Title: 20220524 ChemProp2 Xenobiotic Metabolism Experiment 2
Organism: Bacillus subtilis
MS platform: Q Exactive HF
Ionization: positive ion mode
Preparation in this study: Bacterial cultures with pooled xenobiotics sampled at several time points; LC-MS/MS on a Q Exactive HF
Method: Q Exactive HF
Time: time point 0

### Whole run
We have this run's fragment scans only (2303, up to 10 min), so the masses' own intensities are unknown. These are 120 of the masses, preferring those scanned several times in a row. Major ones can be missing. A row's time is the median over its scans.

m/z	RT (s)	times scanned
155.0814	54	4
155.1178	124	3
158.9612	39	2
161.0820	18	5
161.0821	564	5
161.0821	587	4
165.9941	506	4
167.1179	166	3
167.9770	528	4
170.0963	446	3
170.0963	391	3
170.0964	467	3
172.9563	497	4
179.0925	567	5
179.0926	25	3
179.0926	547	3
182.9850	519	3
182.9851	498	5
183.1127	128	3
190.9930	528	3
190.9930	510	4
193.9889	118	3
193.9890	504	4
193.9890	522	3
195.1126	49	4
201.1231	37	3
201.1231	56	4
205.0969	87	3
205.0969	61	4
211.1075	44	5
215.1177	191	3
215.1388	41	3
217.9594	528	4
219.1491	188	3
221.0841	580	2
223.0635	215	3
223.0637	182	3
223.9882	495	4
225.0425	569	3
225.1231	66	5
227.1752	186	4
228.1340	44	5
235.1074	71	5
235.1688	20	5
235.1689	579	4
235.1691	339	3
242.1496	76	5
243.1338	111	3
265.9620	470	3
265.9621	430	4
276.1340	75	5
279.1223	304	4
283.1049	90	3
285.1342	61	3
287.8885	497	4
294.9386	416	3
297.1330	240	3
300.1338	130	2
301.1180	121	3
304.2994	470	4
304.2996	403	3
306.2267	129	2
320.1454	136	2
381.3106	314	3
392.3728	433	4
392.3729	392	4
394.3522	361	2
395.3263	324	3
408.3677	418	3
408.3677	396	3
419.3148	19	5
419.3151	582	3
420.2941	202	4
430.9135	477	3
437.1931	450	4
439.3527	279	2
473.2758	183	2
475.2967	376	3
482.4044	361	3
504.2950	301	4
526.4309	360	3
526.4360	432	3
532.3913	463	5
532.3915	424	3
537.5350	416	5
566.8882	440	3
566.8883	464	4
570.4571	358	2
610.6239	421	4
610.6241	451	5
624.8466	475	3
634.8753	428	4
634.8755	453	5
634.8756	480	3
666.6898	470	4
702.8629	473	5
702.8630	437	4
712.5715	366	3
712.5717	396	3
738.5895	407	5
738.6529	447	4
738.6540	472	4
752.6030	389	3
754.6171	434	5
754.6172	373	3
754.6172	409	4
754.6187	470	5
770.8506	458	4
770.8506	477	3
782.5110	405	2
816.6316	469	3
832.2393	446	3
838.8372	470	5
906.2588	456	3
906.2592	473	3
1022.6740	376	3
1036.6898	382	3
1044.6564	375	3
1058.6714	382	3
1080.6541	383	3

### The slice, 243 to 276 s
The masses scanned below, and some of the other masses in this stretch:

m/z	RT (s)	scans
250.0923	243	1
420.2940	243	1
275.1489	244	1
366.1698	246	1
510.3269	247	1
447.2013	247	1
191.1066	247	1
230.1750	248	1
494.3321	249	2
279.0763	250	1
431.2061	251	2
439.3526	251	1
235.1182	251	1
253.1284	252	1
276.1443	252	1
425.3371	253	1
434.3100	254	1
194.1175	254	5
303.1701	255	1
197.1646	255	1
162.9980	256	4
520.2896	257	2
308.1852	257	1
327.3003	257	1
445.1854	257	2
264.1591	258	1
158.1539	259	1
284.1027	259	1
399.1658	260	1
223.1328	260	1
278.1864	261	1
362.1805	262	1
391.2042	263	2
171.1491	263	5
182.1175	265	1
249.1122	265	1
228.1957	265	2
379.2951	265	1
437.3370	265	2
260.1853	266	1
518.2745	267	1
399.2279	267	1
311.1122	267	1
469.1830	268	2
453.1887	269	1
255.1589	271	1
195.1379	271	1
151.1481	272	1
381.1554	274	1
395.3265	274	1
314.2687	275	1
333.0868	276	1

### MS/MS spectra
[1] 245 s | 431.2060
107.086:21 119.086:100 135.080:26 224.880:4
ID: Composition C24H31O7+; not identified further. (p = 0.98)

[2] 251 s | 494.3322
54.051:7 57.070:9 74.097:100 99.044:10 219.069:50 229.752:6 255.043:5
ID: Small ions: 99.044 C5H7O2+, 74.097 C4H12N+. No confident formula. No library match.

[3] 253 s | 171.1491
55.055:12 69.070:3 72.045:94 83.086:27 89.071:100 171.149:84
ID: Likely formula C9H18N2O ([M+H]+, ion C9H19N2O+). (p = 0.90).
Structure candidates for C9H18N2O [M+H]+, most likely first: 3-Cyclohexyl-1,1-dimethylurea, CN(C)C(=O)NC1CCCCC1, p=0.28 | none of these, p=0.72

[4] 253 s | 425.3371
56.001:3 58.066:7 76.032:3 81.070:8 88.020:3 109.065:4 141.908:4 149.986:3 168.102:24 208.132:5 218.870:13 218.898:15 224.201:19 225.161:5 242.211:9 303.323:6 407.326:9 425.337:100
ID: Tentative composition C24H45N2O4+. (p = 0.65)

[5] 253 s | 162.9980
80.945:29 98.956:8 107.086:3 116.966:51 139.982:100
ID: Likely inorganic or metal-containing ion. (p = 0.80)

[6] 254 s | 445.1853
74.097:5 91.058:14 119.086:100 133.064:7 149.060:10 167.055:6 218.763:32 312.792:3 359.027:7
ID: Tentative composition C24H29O8+. (p = 0.50)

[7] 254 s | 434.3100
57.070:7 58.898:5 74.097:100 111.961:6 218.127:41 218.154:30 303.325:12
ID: Tentative composition C22H44NO7+. (p = 0.83)

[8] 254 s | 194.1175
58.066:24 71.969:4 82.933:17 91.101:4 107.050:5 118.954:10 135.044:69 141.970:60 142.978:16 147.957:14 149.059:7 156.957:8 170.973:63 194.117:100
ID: Losses from the precursor: C2H7N to 149.059, C3H9N to 135.044. Composition C11H16NO2+; not identified further. This scan alone may not settle the call.

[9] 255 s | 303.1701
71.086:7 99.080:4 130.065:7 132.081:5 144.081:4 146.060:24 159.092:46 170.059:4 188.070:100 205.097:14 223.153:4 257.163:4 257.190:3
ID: Likely formula C17H22N2O3 ([M+H]+, ion C17H23N2O3+). (p = 1.00). Likely class: Carboxylic acids and derivatives.
Structure candidates for C17H22N2O3 [M+H]+, most likely first: 2-(hexanoylamino)-3-(1H-indol-3-yl)propanoic acid, CCCCCC(=O)NC(Cc1c[nH]c2ccccc12)C(=O)O (in silico), p=0.09 | 3-(1H-indol-3-yl)-2-(3-methylpentanoylamino)propanoic acid, CCC(C)CC(=O)NC(Cc1c[nH]c2ccccc12)C(=O)O, p=0.08 | CC(C)C(C)C(=O)NC(Cc1c[nH]c2ccccc12)C(=O)O, p=0.07 | none of these, p=0.76

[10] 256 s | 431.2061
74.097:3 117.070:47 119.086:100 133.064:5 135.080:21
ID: Tentative composition C24H31O7+. (p = 0.63)

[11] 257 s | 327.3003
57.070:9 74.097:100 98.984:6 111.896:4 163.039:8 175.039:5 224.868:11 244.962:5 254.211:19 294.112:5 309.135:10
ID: Small ions: 74.097 C4H12N+. Candidate ion formulas, none certain: C19H39N2O2+, score 0.49. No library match.

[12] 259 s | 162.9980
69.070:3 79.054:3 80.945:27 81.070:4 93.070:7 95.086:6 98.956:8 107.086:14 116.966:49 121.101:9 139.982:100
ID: Likely inorganic or metal-containing ion. This scan alone may not settle the call. (p = 0.78)

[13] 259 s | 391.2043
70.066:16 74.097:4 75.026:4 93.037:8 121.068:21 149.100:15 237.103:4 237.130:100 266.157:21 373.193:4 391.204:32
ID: Small ions: 70.066 C4H8N+. Often a marker: 70.066 (proline immonium); isomers are possible. Candidate ion formulas, none certain: C21H31N2O3S+, score 0.66. Top candidate: [M+H]+ of C21H30N2O3S. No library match.

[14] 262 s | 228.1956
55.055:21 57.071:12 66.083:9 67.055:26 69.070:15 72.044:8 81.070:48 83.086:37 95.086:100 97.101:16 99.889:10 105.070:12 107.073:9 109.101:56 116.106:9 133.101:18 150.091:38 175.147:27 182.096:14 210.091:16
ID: Composition C13H26NO2+; not identified further. (p = 1.00)

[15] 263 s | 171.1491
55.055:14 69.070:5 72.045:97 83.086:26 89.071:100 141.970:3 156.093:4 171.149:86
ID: Likely formula C9H18N2O ([M+H]+, ion C9H19N2O+). (p = 0.90).
Structure candidates for C9H18N2O [M+H]+, most likely first: 3-Cyclohexyl-1,1-dimethylurea, CN(C)C(=O)NC1CCCCC1, p=0.28 | none of these, p=0.72

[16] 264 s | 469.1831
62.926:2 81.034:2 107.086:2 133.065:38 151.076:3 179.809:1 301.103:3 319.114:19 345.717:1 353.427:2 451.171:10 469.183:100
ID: Tentative composition C24H30NaO8+. (p = 0.54)

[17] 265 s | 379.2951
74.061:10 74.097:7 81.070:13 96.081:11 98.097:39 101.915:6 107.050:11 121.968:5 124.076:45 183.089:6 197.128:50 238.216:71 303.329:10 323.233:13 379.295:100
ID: Losses from the precursor: C4H8 to 323.233. Likely formula C22H38N2O3 ([M+H]+, ion C22H39N2O3+). (p = 0.77).
Structure candidates for C22H38N2O3 [M+H]+, most likely first: CC1(C)CC2(CC(C)(C)N1OC1CCCCC1)OC1(CCCCC1)NC2=O, p=0.06 | CC1(C)CC2(CC(C)(C)N1OC1CCCCC1)NC(=O)C1(CCCCC1)O2, p=0.05 | none of these, p=0.89

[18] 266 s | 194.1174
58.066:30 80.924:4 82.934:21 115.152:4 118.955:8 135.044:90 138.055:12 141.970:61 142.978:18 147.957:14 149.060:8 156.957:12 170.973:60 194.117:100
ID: Losses from the precursor: C4H8 to 138.055, C3H9N to 135.044. Composition C11H16NO2+; not identified further. This scan alone may not settle the call.

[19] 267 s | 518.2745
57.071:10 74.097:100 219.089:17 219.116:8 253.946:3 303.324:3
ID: Small ions: 74.097 C4H12N+. Candidate ion formulas, none certain: C28H40NO8+, score 0.62. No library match.

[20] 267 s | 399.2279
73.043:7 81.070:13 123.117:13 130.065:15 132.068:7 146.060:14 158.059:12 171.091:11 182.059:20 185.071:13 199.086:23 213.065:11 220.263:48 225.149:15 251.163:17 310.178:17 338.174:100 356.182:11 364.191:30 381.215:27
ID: Losses from the precursor: H2O + NH3 to 364.191. Tentative composition C23H31N2O4+. (p = 0.55)

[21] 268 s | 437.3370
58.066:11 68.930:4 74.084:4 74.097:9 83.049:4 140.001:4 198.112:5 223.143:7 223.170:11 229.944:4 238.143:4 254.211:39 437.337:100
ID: Tentative composition C25H45N2O4+. (p = 0.73).
Structure candidates for C25H44N2O4 [M+H]+, most likely first: CC1(C)CC2(CC(C)(C)N1)OC1(CCCCCCCCCCC1)N(CCC(=O)O)C2=O, p=0.16 | none of these, p=0.84

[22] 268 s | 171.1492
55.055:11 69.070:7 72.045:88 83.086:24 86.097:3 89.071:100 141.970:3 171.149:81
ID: Likely formula C9H18N2O ([M+H]+, ion C9H19N2O+). (p = 0.89).
Structure candidates for C9H18N2O [M+H]+, most likely first: 3-Cyclohexyl-1,1-dimethylurea, CN(C)C(=O)NC1CCCCC1, p=0.28 | none of these, p=0.72

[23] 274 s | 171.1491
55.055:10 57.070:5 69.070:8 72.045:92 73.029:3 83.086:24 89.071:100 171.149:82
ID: Likely formula C9H18N2O ([M+H]+, ion C9H19N2O+). (p = 0.89).
Structure candidates for C9H18N2O [M+H]+, most likely first: 3-Cyclohexyl-1,1-dimethylurea, CN(C)C(=O)NC1CCCCC1, p=0.28 | none of these, p=0.72

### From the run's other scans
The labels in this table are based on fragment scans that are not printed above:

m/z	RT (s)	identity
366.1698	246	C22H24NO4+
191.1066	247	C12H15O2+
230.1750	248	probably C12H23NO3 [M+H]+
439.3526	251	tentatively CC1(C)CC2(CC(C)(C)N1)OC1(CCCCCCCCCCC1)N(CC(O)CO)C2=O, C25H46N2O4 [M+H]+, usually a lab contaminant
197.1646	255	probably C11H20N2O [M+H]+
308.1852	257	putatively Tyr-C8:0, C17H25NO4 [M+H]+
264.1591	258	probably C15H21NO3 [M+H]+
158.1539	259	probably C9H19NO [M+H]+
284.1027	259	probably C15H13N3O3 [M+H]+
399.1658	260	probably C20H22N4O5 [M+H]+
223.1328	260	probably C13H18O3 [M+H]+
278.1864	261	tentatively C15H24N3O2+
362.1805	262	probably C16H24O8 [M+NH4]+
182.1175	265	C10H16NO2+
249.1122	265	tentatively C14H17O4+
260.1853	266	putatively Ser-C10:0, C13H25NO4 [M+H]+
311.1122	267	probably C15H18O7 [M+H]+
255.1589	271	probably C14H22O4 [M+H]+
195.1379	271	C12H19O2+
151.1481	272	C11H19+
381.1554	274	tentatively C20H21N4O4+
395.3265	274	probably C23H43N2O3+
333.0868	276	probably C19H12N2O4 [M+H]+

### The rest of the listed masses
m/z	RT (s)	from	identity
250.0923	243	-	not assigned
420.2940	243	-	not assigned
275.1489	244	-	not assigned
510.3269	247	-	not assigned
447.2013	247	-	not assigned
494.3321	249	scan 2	not assigned
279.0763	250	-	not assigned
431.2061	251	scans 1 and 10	C24H31O7+
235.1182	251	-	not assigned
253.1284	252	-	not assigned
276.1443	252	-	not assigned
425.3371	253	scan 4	tentatively C24H45N2O4+
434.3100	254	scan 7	tentatively C22H44NO7+
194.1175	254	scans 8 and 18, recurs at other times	probably C11H16NO2+ (perhaps background, or a peak's tail)
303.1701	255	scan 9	probably C17H22N2O3 [M+H]+
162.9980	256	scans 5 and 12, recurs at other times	probably an inorganic or metal-containing ion (perhaps background, or a peak's tail)
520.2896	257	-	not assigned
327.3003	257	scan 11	not assigned
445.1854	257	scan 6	tentatively C24H29O8+
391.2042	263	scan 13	not assigned
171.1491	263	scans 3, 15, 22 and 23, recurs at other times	probably C9H18N2O [M+H]+ (perhaps background, or a peak's tail)
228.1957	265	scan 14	C13H26NO2+
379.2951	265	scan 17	probably C22H38N2O3 [M+H]+
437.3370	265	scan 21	tentatively C25H45N2O4+
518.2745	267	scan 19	not assigned
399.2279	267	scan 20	tentatively C23H31N2O4+
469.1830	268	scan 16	tentatively C24H30NaO8+
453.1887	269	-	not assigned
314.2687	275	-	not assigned